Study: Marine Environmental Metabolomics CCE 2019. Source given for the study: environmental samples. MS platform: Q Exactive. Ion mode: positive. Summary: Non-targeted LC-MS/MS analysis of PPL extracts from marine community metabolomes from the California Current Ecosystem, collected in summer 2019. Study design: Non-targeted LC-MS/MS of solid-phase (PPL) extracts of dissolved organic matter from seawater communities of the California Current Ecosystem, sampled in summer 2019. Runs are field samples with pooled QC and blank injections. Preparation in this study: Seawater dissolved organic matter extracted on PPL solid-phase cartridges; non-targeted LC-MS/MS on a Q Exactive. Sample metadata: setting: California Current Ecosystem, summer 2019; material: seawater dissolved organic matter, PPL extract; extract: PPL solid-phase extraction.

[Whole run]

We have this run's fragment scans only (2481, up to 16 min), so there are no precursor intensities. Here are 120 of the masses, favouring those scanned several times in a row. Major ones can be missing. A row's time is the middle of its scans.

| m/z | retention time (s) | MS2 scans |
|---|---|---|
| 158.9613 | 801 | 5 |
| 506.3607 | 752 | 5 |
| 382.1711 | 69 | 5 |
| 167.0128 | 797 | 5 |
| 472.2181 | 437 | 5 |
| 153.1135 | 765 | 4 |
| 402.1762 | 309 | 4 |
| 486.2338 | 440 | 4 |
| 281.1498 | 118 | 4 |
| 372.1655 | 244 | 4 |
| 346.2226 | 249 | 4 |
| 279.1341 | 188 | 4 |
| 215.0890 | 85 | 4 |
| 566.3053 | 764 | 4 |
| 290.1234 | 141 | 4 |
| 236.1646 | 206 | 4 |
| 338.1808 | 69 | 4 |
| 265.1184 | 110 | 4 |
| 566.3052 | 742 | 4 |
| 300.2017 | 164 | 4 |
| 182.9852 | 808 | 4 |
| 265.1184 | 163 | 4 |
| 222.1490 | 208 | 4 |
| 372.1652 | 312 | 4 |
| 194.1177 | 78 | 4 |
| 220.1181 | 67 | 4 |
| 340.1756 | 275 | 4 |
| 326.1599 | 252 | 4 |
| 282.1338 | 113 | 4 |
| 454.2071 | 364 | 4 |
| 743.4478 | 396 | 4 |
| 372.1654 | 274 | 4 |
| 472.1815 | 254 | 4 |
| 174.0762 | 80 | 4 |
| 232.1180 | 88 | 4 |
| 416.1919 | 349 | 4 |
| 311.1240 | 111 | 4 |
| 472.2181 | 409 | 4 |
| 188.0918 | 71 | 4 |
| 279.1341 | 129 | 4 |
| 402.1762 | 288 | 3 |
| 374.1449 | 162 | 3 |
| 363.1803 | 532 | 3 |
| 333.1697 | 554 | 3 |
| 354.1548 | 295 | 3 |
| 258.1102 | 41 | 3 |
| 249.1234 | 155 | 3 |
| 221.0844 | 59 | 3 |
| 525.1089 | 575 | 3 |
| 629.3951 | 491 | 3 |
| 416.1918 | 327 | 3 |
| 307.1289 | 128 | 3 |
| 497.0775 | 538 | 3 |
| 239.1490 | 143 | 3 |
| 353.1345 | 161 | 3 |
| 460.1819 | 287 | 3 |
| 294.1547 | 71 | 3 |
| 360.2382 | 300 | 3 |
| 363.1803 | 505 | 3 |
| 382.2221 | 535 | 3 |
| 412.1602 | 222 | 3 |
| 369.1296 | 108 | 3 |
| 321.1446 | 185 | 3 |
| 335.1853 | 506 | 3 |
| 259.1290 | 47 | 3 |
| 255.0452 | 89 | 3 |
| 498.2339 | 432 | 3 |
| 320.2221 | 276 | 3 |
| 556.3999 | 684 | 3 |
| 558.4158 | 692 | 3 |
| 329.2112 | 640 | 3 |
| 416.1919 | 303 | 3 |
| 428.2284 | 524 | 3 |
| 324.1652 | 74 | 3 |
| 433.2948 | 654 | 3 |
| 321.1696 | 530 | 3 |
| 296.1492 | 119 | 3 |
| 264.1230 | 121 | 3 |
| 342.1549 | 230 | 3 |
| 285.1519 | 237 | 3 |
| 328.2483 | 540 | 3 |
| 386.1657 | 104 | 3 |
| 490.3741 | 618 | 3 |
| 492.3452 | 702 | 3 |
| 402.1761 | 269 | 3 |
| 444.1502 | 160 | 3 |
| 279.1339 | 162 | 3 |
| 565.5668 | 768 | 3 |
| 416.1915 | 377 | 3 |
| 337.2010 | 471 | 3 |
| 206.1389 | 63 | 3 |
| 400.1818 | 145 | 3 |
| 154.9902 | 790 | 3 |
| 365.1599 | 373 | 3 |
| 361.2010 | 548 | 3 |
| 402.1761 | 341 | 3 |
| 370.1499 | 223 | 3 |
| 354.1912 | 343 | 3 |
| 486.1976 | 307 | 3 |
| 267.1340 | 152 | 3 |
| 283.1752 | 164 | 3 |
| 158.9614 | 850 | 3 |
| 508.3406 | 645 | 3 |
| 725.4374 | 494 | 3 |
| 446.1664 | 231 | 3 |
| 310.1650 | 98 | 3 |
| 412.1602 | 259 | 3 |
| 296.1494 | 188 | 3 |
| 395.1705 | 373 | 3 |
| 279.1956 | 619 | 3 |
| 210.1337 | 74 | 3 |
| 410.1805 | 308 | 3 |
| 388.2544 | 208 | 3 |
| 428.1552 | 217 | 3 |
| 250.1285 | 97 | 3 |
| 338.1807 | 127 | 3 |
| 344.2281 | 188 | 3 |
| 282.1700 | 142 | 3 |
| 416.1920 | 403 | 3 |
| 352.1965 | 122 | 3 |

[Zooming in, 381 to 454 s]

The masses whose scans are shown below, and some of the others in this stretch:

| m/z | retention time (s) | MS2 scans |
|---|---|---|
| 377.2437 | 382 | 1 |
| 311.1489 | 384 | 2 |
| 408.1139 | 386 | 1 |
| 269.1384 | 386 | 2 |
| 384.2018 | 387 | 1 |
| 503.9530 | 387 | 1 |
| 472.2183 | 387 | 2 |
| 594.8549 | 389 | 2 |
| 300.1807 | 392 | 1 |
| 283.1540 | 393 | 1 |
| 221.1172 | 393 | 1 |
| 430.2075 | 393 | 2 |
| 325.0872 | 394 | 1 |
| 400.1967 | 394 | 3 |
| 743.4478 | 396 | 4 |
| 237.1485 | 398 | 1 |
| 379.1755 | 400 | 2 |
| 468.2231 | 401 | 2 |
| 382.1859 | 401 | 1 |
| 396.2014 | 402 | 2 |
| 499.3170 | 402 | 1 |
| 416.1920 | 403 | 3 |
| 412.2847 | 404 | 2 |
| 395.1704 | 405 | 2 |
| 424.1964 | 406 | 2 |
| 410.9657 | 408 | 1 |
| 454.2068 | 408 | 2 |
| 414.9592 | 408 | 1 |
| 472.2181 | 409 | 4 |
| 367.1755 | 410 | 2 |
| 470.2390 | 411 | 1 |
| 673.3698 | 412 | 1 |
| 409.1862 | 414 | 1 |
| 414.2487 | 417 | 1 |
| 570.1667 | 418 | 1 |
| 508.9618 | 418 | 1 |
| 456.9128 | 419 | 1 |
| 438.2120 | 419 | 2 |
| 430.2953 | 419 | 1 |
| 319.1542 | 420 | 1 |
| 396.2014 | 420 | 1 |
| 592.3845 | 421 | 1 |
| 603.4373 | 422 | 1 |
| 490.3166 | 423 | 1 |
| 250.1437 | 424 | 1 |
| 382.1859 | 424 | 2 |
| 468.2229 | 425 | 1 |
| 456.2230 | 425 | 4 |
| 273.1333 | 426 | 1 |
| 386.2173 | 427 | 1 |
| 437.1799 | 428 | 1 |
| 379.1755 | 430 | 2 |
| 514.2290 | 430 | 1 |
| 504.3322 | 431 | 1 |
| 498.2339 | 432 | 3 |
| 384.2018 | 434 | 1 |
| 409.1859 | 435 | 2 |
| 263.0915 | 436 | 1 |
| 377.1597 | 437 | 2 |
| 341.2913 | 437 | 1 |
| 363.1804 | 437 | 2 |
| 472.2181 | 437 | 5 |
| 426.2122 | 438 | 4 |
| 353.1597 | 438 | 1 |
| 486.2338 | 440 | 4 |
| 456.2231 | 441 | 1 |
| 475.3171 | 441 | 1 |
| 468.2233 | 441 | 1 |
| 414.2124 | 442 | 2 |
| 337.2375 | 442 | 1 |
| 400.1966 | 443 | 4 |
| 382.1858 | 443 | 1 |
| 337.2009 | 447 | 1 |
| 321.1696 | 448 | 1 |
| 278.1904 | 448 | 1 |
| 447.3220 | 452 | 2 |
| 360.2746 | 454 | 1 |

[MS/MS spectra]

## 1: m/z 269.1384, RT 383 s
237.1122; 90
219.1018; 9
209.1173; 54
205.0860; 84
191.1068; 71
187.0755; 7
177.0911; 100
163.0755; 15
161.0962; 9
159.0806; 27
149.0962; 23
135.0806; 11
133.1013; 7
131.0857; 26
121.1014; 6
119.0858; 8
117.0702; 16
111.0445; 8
Ion formula C14H21O5+; adduct and structure open. Confidence 1.00.
Assigned peaks: 111.0445 C6H7O2+ (loss of C8H14O3) | 117.0702 C9H9+ (loss of C5H12O5) | 119.0858 C9H11+ (loss of C5H10O5) | 121.1014 C9H13+ (loss of C5H8O5) | 131.0857 C10H11+ (loss of C4H10O5) | 133.1013 C10H13+ (loss of C4H8O5) | 135.0806 C9H11O+ (loss of C5H10O4) | 149.0962 C10H13O+ (loss of C4H8O4) | 159.0806 C11H11O+ | 161.0962 C11H13O+ (loss of C3H8O4) | 163.0755 C10H11O2+ (loss of C4H10O3) | 177.0911 C11H13O2+ (loss of C3H8O3) | 187.0755 C12H11O2+ | 191.1068 C12H15O2+ (loss of C2H6O3) | 205.0860 C12H13O3+ | 209.1173 C12H17O3+ (loss of C2H4O2) | 219.1018 C13H15O3+ | 237.1122 C13H17O4+ (loss of CH4O)

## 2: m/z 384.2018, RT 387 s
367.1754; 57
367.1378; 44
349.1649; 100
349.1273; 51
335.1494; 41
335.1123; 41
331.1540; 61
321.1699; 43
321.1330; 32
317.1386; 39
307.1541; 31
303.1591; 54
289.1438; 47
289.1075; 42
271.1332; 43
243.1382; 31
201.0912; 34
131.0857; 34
C19H30NO7+; most likely C19H26O7 as [M+NH4]+. No structure assigned. Confidence 0.95.
Assigned peaks: 131.0857 C10H11+ | 201.0912 C13H13O2+ | 243.1382 C16H19O2+ | 271.1332 C17H19O3+ | 289.1075 C16H17O5+ | 289.1438 C17H21O4+ | 303.1591 C18H23O4+ | 307.1541 C17H23O5+ (loss of C2H7NO2) | 317.1386 C18H21O5+ | 321.1699 C18H25O5+ (loss of CH5NO2) | 331.1540 C19H23O5+ (loss of 2 H2O + NH3) | 335.1494 C18H23O6+ | 349.1649 C19H25O6+ (loss of H2O + NH3) | 367.1754 C19H27O7+ (loss of NH3)

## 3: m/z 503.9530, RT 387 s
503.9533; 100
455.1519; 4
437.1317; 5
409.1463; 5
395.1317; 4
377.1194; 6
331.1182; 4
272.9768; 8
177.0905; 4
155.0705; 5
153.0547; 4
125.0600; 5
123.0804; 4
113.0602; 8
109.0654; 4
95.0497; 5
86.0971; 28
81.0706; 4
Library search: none. No confident formula. By mass alone: 155.0705 C8H11O3+, 125.0600 C7H9O2+, 113.0602 C6H9O2+, 109.0654 C7H9O+, 95.0497 C6H7O+, 86.0971 C5H12N+, 81.0706 C6H9+. Possible markers: 86.0971 (leucine or isoleucine immonium).

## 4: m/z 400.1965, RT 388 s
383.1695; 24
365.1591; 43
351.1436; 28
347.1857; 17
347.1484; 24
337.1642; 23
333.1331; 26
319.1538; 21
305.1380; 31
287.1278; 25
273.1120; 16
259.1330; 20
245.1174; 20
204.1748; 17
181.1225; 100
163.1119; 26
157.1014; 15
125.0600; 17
C19H30NO8+; most likely C19H26O8 as [M+NH4]+. No structure assigned. Confidence 0.97.
Assigned peaks: 125.0600 C7H9O2+ | 157.1014 C12H13+ | 163.1119 C11H15O+ | 181.1225 C11H17O2+ | 204.1748 C14H22N+ (loss of C5H8O8) | 259.1330 C16H19O3+ | 273.1120 C16H17O4+ | 287.1278 C17H19O4+ | 333.1331 C18H21O6+

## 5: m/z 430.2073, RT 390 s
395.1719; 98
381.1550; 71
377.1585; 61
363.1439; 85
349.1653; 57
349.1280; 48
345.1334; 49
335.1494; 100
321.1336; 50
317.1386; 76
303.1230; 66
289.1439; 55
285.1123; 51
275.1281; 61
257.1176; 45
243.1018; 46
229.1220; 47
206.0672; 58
Ion formula C20H32NO9+; adduct and structure open. Confidence 1.00.
Assigned peaks: 206.0672 C7H12NO6+ | 285.1123 C17H17O4+ | 289.1439 C17H21O4+ | 303.1230 C17H19O5+ | 317.1386 C18H21O5+ | 321.1336 C17H21O6+ | 335.1494 C18H23O6+ | 345.1334 C19H21O6+ | 349.1653 C19H25O6+ | 363.1439 C19H23O7+ | 381.1550 C19H25O8+ | 395.1719 C20H27O8+ (loss of H2O + NH3)

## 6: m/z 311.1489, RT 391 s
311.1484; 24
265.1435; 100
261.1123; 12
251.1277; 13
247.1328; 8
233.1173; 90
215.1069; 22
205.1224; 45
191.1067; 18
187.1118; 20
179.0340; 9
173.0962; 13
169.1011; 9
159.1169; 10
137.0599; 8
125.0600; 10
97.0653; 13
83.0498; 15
C16H23O6+; most likely C16H22O6 as [M+H]+. No structure assigned. Confidence 0.98.
Assigned peaks: 83.0498 C5H7O+ | 97.0653 C6H9O+ | 125.0600 C7H9O2+ (loss of C9H14O4) | 137.0599 C8H9O2+ (loss of C8H14O4) | 159.1169 C12H15+ (loss of C4H8O6) | 169.1011 C13H13+ | 173.0962 C12H13O+ (loss of C4H10O5) | 179.0340 C9H7O4+ (loss of C7H16O2) | 187.1118 C13H15O+ (loss of C3H8O5) | 191.1067 C12H15O2+ (loss of C4H8O4) | 205.1224 C13H17O2+ (loss of C3H6O4) | 215.1069 C14H15O2+ | 233.1173 C14H17O3+ (loss of C2H6O3) | 247.1328 C15H19O3+ (loss of CH2O2 + H2O) | 251.1277 C14H19O4+ (loss of C2H4O2) | 261.1123 C15H17O4+ | 265.1435 C15H21O4+ (loss of CH2O2) | 311.1484 C16H23O6+ (precursor)

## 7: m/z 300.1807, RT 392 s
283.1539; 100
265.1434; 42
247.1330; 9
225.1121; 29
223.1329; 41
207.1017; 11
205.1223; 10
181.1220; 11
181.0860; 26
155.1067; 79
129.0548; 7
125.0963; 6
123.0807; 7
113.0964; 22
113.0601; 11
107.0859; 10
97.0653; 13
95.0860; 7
C15H26NO5+; most likely C15H22O5 as [M+NH4]+. No structure assigned. Confidence 0.99.
Assigned peaks: 95.0860 C7H11+ | 97.0653 C6H9O+ | 107.0859 C8H11+ (loss of C7H15NO5) | 113.0601 C6H9O2+ (loss of C9H17NO3) | 113.0964 C7H13O+ (loss of C8H13NO4) | 123.0807 C8H11O+ (loss of C7H15NO4) | 125.0963 C8H13O+ (loss of C7H13NO4) | 129.0548 C6H9O3+ (loss of C9H17NO2) | 155.1067 C9H15O2+ (loss of C6H11NO3) | 181.0860 C10H13O3+ (loss of C5H13NO2) | 181.1220 C11H17O2+ (loss of C4H9NO3) | 205.1223 C13H17O2+ | 207.1017 C12H15O3+ | 223.1329 C13H19O3+ (loss of C2H7NO2) | 225.1121 C12H17O4+ (loss of C3H9NO) | 247.1330 C15H19O3+ (loss of 2 H2O + NH3) | 265.1434 C15H21O4+ (loss of H2O + NH3) | 283.1539 C15H23O5+ (loss of NH3)

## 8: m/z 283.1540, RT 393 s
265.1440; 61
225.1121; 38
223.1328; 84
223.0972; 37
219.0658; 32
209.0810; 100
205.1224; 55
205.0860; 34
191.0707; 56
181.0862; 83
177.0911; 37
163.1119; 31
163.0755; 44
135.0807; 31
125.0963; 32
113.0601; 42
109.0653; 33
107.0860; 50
Appears at about the same time as scan 7, and together they fit one molecule, C15H22O5, as [M+NH4]+ there and [M+H]+ here. So this ion is probably C15H23O5+.
Assigned peaks: 107.0860 C8H11+ (loss of C7H12O5) | 109.0653 C7H9O+ (loss of C8H14O4) | 113.0601 C6H9O2+ (loss of C9H14O3) | 125.0963 C8H13O+ (loss of C7H10O4) | 135.0807 C9H11O+ (loss of C6H12O4) | 163.0755 C10H11O2+ (loss of C5H12O3) | 163.1119 C11H15O+ (loss of C4H8O4) | 177.0911 C11H13O2+ (loss of C4H10O3) | 181.0862 C10H13O3+ (loss of C5H10O2) | 205.0860 C12H13O3+ | 205.1224 C13H17O2+ (loss of C2H6O3) | 209.0810 C11H13O4+ (loss of C4H10O) | 223.0972 C12H15O4+ (loss of C3H8O) | 223.1328 C13H19O3+ (loss of C2H4O2) | 225.1121 C12H17O4+ (loss of C3H6O) | 265.1440 C15H21O4+ (loss of H2O)

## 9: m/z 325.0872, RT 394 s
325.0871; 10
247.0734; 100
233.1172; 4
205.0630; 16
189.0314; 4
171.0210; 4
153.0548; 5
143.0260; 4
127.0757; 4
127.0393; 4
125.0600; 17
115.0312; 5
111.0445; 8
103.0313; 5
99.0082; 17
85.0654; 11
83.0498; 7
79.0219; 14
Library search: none. No confident formula. By mass alone: 125.0600 C7H9O2+, 111.0445 C6H7O2+, 99.0082 C4H3O3+, 85.0654 C5H9O+, 83.0498 C5H7O+.

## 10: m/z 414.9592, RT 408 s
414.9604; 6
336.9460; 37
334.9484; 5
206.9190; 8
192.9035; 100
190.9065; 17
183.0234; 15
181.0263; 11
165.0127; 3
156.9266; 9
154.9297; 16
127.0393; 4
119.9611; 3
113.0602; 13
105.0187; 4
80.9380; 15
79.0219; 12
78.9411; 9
Likely inorganic or metal-containing ion. Confidence 0.80.

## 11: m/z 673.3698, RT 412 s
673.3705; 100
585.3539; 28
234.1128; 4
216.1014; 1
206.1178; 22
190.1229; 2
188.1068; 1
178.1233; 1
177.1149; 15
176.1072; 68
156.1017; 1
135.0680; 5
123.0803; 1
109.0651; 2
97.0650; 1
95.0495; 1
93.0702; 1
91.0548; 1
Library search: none. Formula candidates: C36H53N2O10+, score 0.15.

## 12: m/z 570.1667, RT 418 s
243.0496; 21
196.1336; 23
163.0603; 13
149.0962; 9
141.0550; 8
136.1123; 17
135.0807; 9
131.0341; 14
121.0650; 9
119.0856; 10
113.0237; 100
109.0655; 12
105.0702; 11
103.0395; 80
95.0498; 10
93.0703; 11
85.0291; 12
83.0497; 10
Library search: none. No confident formula. By mass alone: 149.0962 C10H13O+, 141.0550 C7H9O3+, 136.1123 C9H14N+, 135.0807 C9H11O+, 121.0650 C8H9O+, 119.0856 C9H11+, 113.0237 C5H5O3+, 109.0655 C7H9O+, 105.0702 C8H9+, 103.0395 C4H7O3+, 95.0498 C6H7O+, 93.0703 C7H9+, 85.0291 C4H5O2+, 83.0497 C5H7O+.

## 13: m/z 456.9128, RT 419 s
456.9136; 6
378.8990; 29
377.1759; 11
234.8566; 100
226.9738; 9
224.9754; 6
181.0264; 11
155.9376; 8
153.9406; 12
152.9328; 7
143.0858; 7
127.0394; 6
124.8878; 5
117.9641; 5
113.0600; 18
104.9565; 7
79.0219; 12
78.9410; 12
Likely inorganic or metal-containing ion. Confidence 0.80.

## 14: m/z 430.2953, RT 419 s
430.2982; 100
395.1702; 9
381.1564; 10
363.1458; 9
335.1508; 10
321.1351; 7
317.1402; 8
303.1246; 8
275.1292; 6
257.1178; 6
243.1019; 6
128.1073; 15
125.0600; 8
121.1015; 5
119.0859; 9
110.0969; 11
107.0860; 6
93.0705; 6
Ion formula C26H40NO4+; adduct and structure open. This scan alone may not settle the call. Confidence 0.96.
Assigned peaks: 93.0705 C7H9+ | 107.0860 C8H11+ | 110.0969 C7H12N+ | 119.0859 C9H11+ | 121.1015 C9H13+ | 125.0600 C7H9O2+ | 128.1073 C7H14NO+ | 243.1019 C15H15O3+ (loss of C11H25NO) | 257.1178 C16H17O3+ (loss of C10H23NO) | 275.1292 C16H19O4+ (loss of C10H21N) | 430.2982 C26H40NO4+ (precursor)

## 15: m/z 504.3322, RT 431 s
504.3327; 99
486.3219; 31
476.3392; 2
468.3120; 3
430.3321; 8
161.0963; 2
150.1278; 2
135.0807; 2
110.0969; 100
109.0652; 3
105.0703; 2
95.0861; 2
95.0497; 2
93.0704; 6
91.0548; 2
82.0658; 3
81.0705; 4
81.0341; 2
Ion formula C29H46NO6+; adduct and structure open. Confidence 1.00.
Assigned peaks: 93.0704 C7H9+ | 110.0969 C7H12N+ | 430.3321 C27H44NO3+ (loss of C2H2O3) | 486.3219 C29H44NO5+ (loss of H2O) | 504.3327 C29H46NO6+ (precursor)

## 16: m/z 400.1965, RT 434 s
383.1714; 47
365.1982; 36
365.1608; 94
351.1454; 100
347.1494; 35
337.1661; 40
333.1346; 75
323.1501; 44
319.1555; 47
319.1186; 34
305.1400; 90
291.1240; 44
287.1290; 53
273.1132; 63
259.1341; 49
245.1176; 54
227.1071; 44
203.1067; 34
C19H30NO8+; most likely C19H26O8 as [M+NH4]+. No structure assigned. Confidence 0.97.
Assigned peaks: 203.1067 C13H15O2+ (loss of C6H15NO6) | 259.1341 C16H19O3+ | 273.1132 C16H17O4+ | 287.1290 C17H19O4+ | 291.1240 C16H19O5+ | 305.1400 C17H21O5+ | 319.1186 C17H19O6+ | 319.1555 C18H23O5+ | 323.1501 C17H23O6+ (loss of C2H7NO2) | 333.1346 C18H21O6+ | 337.1661 C18H25O6+ (loss of CH5NO2) | 347.1494 C19H23O6+ (loss of 2 H2O + NH3) | 351.1454 C18H23O7+ | 365.1608 C19H25O7+ (loss of H2O + NH3) | 383.1714 C19H27O8+ (loss of NH3)

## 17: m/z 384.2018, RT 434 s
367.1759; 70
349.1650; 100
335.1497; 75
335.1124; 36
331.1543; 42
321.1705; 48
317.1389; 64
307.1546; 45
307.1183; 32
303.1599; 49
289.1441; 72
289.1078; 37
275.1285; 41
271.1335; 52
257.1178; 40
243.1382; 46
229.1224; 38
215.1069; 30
C19H30NO7+; most likely C19H26O7 as [M+NH4]+. No structure assigned. Confidence 0.98.
Assigned peaks: 243.1382 C16H19O2+ | 257.1178 C16H17O3+ | 271.1335 C17H19O3+ | 275.1285 C16H19O4+ | 289.1078 C16H17O5+ | 289.1441 C17H21O4+ | 303.1599 C18H23O4+ | 307.1183 C16H19O6+ | 307.1546 C17H23O5+ (loss of C2H7NO2) | 317.1389 C18H21O5+ | 321.1705 C18H25O5+ (loss of CH5NO2) | 331.1543 C19H23O5+ (loss of 2 H2O + NH3) | 335.1497 C18H23O6+ | 349.1650 C19H25O6+ (loss of H2O + NH3) | 367.1759 C19H27O7+ (loss of NH3)

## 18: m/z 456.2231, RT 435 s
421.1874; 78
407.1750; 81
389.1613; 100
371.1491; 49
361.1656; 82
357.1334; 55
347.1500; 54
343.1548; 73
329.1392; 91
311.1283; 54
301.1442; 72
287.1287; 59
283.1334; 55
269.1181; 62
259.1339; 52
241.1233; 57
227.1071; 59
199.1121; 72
C22H34NO9+; most likely C22H30O9 as [M+NH4]+. No structure assigned. Confidence 0.94.
Assigned peaks: 199.1121 C14H15O+ | 227.1071 C15H15O2+ | 241.1233 C16H17O2+ | 259.1339 C16H19O3+ (loss of C6H15NO6) | 311.1283 C19H19O4+ | 329.1392 C19H21O5+ | 343.1548 C20H23O5+ | 347.1500 C19H23O6+ | 357.1334 C20H21O6+ | 361.1656 C20H25O6+ | 371.1491 C21H23O6+ | 389.1613 C21H25O7+ | 421.1874 C22H29O8+ (loss of H2O + NH3)

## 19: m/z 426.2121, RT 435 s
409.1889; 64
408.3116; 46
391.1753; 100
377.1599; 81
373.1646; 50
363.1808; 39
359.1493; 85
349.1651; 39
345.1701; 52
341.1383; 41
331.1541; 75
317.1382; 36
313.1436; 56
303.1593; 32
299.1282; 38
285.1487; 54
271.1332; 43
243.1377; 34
C21H32NO8+; most likely C21H28O8 as [M+NH4]+. No structure assigned. Confidence 0.95.
Assigned peaks: 285.1487 C18H21O3+ | 299.1282 C18H19O4+ | 303.1593 C18H23O4+ (loss of C3H9NO4) | 313.1436 C19H21O4+ | 317.1382 C18H21O5+ | 331.1541 C19H23O5+ | 341.1383 C20H21O5+ | 345.1701 C20H25O5+ | 349.1651 C19H25O6+ (loss of C2H7NO2) | 359.1493 C20H23O6+ | 363.1808 C20H27O6+ (loss of CH5NO2) | 373.1646 C21H25O6+ (loss of 2 H2O + NH3) | 377.1599 C20H25O7+ | 391.1753 C21H27O7+ (loss of H2O + NH3)

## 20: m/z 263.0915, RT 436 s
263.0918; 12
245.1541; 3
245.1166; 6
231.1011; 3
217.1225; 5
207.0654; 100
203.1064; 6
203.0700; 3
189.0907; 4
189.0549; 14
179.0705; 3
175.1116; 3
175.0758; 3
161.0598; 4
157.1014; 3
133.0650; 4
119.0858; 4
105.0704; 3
Ion formula C14H15O5+; adduct and structure open. Confidence 0.99.
Assigned peaks: 161.0598 C10H9O2+ (loss of C4H6O3) | 189.0549 C11H9O3+ (loss of C3H6O2) | 207.0654 C11H11O4+ (loss of C3H4O) | 263.0918 C14H15O5+ (precursor)
Ranked candidates for C14H14O5 [M+H]+: (3,7-dimethyl-6,8-dioxoisochromen-7-yl) propanoate, CCC(=O)OC1(C)C(=O)C=C2C=C(C)OC=C2C1=O (0.11) | none of these (0.89)

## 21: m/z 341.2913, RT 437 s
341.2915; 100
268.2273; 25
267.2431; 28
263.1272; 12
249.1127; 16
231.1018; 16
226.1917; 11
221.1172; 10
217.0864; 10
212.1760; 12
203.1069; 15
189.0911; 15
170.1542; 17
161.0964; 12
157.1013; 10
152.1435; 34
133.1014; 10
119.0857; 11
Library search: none. Formula candidates: C18H37N4O2+, score 0.13. By mass alone: 170.1542 C10H20NO+, 152.1435 C10H18N+, 133.1014 C10H13+, 119.0857 C9H11+.

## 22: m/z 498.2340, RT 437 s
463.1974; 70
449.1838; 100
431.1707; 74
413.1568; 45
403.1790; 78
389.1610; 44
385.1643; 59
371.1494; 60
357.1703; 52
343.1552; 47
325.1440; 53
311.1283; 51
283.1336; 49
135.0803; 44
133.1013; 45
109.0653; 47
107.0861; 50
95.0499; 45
C24H36NO10+; most likely C24H32O10 as [M+NH4]+. No structure assigned. Confidence 0.97.
Assigned peaks: 95.0499 C6H7O+ | 107.0861 C8H11+ | 109.0653 C7H9O+ | 133.1013 C10H13+ | 135.0803 C9H11O+ | 357.1703 C21H25O5+ | 371.1494 C21H23O6+ | 389.1610 C21H25O7+ | 431.1707 C23H27O8+ | 449.1838 C23H29O9+ | 463.1974 C24H31O9+ (loss of H2O + NH3)

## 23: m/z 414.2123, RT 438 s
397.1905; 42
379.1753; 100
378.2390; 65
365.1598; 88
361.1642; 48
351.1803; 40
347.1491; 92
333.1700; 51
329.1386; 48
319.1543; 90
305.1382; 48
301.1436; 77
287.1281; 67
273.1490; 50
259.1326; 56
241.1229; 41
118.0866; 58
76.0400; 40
Ion formula C20H32NO8+; adduct and structure open. Confidence 1.00.
Assigned peaks: 273.1490 C17H21O3+ | 287.1281 C17H19O4+ | 301.1436 C18H21O4+ | 305.1382 C17H21O5+ | 319.1543 C18H23O5+ | 329.1386 C19H21O5+ | 333.1700 C19H25O5+ | 347.1491 C19H23O6+ | 351.1803 C19H27O6+ (loss of CH5NO2) | 365.1598 C19H25O7+ | 379.1753 C20H27O7+ (loss of H2O + NH3)

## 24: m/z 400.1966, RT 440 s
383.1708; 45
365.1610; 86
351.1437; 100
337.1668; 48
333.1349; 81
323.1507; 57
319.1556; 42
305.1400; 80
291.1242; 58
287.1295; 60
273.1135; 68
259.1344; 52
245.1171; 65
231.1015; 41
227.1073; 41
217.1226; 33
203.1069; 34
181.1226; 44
C19H30NO8+; most likely C19H26O8 as [M+NH4]+. No structure assigned. Confidence 0.97.
Assigned peaks: 181.1226 C11H17O2+ | 203.1069 C13H15O2+ (loss of C6H15NO6) | 217.1226 C14H17O2+ (loss of C5H13NO6) | 259.1344 C16H19O3+ | 273.1135 C16H17O4+ | 287.1295 C17H19O4+ | 291.1242 C16H19O5+ | 305.1400 C17H21O5+ | 319.1556 C18H23O5+ | 323.1507 C17H23O6+ (loss of C2H7NO2) | 333.1349 C18H21O6+ | 337.1668 C18H25O6+ (loss of CH5NO2) | 351.1437 C18H23O7+ | 365.1610 C19H25O7+ (loss of H2O + NH3) | 383.1708 C19H27O8+ (loss of NH3)

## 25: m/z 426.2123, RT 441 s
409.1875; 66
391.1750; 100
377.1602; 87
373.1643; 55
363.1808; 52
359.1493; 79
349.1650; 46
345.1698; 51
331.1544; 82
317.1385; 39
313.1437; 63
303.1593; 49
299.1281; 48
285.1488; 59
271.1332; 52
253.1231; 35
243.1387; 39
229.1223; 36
C21H32NO8+; most likely C21H28O8 as [M+NH4]+. No structure assigned. Confidence 0.96.
Assigned peaks: 229.1223 C15H17O2+ (loss of C6H15NO6) | 243.1387 C16H19O2+ (loss of C5H13NO6) | 285.1488 C18H21O3+ | 299.1281 C18H19O4+ | 303.1593 C18H23O4+ (loss of C3H9NO4) | 313.1437 C19H21O4+ | 317.1385 C18H21O5+ | 331.1544 C19H23O5+ | 345.1698 C20H25O5+ | 349.1650 C19H25O6+ (loss of C2H7NO2) | 359.1493 C20H23O6+ | 363.1808 C20H27O6+ (loss of CH5NO2) | 377.1602 C20H25O7+ | 391.1750 C21H27O7+ (loss of H2O + NH3) | 409.1875 C21H29O8+ (loss of NH3)

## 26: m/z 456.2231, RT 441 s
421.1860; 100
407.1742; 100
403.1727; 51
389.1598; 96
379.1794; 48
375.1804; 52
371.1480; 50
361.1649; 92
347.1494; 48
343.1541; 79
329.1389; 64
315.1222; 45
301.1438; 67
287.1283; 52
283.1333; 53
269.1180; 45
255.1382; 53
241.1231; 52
C22H34NO9+; most likely C22H30O9 as [M+NH4]+. No structure assigned. Confidence 0.96.
Assigned peaks: 241.1231 C16H17O2+ | 329.1389 C19H21O5+ | 343.1541 C20H23O5+ | 347.1494 C19H23O6+ | 361.1649 C20H25O6+ | 375.1804 C21H27O6+ | 389.1598 C21H25O7+ | 421.1860 C22H29O8+ (loss of H2O + NH3)

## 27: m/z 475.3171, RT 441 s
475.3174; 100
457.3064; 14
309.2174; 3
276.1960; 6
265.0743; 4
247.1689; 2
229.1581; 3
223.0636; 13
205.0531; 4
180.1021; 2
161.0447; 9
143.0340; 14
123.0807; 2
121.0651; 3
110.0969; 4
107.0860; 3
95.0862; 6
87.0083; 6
Ion formula probably C27H43N2O5+. This scan alone may not settle the call. Confidence 0.90.
Assigned peaks: 87.0083 C3H3O3+ | 95.0862 C7H11+ | 107.0860 C8H11+ | 110.0969 C7H12N+ | 121.0651 C8H9O+ | 123.0807 C8H11O+ | 143.0340 C6H7O4+ | 161.0447 C6H9O5+ | 180.1021 C10H14NO2+ | 223.0636 C14H9NO2+• | 276.1960 C17H26NO2+ (loss of C10H17NO3) | 309.2174 C17H29N2O3+ (loss of C10H14O2) | 457.3064 C27H41N2O4+ (loss of H2O) | 475.3174 C27H43N2O5+ (precursor)

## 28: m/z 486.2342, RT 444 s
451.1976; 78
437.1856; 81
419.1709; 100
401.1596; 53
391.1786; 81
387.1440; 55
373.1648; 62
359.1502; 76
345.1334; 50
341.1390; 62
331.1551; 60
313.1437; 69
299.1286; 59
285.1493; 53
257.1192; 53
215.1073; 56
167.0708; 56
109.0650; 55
Ion formula C23H36NO10+; adduct and structure open. Confidence 0.99.
Assigned peaks: 109.0650 C7H9O+ | 167.0708 C9H11O3+ | 215.1073 C14H15O2+ | 341.1390 C20H21O5+ | 359.1502 C20H23O6+ | 373.1648 C21H25O6+ | 387.1440 C21H23O7+ | 401.1596 C22H25O7+ | 419.1709 C22H27O8+ | 451.1976 C23H31O9+ (loss of H2O + NH3)

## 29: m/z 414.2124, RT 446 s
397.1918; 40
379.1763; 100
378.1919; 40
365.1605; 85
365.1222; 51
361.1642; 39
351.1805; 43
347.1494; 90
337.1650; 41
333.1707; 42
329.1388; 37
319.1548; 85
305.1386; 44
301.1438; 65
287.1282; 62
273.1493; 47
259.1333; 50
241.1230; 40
Ion formula C20H32NO8+; adduct and structure open. Confidence 1.00.
Assigned peaks: 273.1493 C17H21O3+ | 287.1282 C17H19O4+ | 301.1438 C18H21O4+ | 305.1386 C17H21O5+ | 319.1548 C18H23O5+ | 329.1388 C19H21O5+ | 333.1707 C19H25O5+ | 337.1650 C18H25O6+ (loss of C2H7NO2) | 347.1494 C19H23O6+ | 351.1805 C19H27O6+ (loss of CH5NO2) | 365.1605 C19H25O7+ | 378.1919 C20H28NO6+ (loss of 2 H2O) | 379.1763 C20H27O7+ (loss of H2O + NH3)

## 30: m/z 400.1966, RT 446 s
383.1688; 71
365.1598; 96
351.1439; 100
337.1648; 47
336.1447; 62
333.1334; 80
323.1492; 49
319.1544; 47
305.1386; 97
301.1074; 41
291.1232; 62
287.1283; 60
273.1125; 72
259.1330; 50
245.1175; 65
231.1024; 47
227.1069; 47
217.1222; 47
Ion formula C19H30NO8+; adduct and structure open. Confidence 1.00.
Assigned peaks: 217.1222 C14H17O2+ (loss of C5H13NO6) | 259.1330 C16H19O3+ | 273.1125 C16H17O4+ | 287.1283 C17H19O4+ | 291.1232 C16H19O5+ | 301.1074 C17H17O5+ | 305.1386 C17H21O5+ | 319.1544 C18H23O5+ | 323.1492 C17H23O6+ (loss of C2H7NO2) | 333.1334 C18H21O6+ | 336.1447 C17H22NO6+ | 337.1648 C18H25O6+ (loss of CH5NO2) | 351.1439 C18H23O7+ | 365.1598 C19H25O7+ (loss of H2O + NH3)

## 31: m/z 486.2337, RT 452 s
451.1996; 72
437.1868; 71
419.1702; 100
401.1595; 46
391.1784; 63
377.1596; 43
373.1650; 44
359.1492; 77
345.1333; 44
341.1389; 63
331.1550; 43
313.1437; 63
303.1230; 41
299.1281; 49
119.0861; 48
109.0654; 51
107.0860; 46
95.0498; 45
C23H36NO10+; most likely C23H32O10 as [M+NH4]+. No structure assigned. Confidence 0.95.
Assigned peaks: 95.0498 C6H7O+ | 107.0860 C8H11+ | 109.0654 C7H9O+ | 119.0861 C9H11+ | 341.1389 C20H21O5+ | 359.1492 C20H23O6+ | 373.1650 C21H25O6+ | 377.1596 C20H25O7+ | 401.1595 C22H25O7+ | 419.1702 C22H27O8+

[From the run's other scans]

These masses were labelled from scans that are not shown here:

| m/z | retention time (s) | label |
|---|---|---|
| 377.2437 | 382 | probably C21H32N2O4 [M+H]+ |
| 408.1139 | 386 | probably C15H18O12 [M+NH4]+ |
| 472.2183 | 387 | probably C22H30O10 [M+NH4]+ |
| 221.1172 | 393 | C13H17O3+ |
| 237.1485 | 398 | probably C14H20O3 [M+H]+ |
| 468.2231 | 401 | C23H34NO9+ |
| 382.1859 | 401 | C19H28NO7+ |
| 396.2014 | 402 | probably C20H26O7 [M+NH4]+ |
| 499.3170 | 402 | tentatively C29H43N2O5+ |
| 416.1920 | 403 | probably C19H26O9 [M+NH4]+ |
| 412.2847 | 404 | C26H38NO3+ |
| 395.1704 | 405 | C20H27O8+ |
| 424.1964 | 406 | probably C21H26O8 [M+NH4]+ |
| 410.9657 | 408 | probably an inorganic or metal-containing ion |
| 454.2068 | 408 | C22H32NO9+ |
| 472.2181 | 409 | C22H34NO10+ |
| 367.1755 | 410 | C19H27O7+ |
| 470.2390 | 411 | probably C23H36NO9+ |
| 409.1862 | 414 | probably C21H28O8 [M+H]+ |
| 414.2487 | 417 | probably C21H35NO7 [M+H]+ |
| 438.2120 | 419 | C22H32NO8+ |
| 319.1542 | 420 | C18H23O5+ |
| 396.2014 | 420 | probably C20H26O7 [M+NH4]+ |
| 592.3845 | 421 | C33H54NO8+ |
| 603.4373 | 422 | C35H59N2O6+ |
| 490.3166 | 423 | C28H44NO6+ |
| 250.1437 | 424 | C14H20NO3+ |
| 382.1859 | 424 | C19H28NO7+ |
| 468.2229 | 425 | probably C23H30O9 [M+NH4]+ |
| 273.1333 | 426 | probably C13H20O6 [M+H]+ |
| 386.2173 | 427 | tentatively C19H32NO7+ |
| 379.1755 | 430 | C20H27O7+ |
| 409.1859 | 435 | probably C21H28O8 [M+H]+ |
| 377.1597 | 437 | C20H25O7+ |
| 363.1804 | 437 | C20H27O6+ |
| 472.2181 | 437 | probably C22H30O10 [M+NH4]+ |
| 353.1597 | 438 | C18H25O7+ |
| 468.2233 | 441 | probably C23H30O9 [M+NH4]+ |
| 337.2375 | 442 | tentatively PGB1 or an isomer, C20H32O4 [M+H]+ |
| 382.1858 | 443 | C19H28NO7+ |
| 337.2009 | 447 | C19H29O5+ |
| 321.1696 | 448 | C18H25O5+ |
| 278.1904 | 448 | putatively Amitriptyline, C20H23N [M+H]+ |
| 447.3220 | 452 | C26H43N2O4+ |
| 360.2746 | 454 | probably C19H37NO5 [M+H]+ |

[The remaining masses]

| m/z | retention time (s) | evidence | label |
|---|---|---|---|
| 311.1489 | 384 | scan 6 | probably C16H22O6 [M+H]+ |
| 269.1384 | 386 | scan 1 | C14H21O5+ |
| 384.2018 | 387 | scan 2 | probably C19H26O7 [M+NH4]+ |
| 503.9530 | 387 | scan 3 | not assigned |
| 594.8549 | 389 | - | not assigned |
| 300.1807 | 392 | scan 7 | probably C15H22O5 [M+NH4]+ |
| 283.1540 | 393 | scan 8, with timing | probably [M+H]+ of the molecule that gives 300.1807 (C15H22O5) |
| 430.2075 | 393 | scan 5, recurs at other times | C20H32NO9+ (perhaps background, or a peak's tail) |
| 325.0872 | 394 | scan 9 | not assigned |
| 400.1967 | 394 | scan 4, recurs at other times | probably C19H26O8 [M+NH4]+ (perhaps background, or a peak's tail) |
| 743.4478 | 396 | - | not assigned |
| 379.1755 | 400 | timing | probably [M+H]+ of the molecule that gives 396.2014 (C20H26O7) |
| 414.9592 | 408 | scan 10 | probably an inorganic or metal-containing ion |
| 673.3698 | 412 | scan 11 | not assigned |
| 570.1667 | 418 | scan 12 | not assigned |
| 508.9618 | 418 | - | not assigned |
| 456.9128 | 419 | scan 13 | probably an inorganic or metal-containing ion |
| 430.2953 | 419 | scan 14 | probably C26H40NO4+ |
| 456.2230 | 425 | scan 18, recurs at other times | probably C22H30O9 [M+NH4]+ (perhaps background, or a peak's tail) |
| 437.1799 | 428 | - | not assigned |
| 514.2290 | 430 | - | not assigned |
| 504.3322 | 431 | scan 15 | C29H46NO6+ |
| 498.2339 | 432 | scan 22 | probably C24H32O10 [M+NH4]+ |
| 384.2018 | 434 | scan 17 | probably C19H26O7 [M+NH4]+ |
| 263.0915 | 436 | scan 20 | C14H15O5+ |
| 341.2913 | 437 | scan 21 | not assigned |
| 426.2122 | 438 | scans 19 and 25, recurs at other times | probably C21H28O8 [M+NH4]+ (perhaps background, or a peak's tail) |
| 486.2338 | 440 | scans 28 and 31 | probably C23H32O10 [M+NH4]+ |
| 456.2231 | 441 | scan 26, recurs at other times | probably C22H30O9 [M+NH4]+ (perhaps background, or a peak's tail) |
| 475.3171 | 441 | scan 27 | tentatively C27H43N2O5+ |
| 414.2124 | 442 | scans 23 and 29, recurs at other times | C20H32NO8+ (perhaps background, or a peak's tail) |
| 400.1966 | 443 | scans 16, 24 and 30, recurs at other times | probably C19H26O8 [M+NH4]+ (perhaps background, or a peak's tail) |

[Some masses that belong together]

- At 392 s, 2 masses probably come from one molecule, C15H22O5: 300.1807 [M+NH4]+ and 283.1540 [M+H]+.
- At 402 s, 2 masses probably come from one molecule, C20H26O7: 396.2014 [M+NH4]+ and 379.1755 [M+H]+.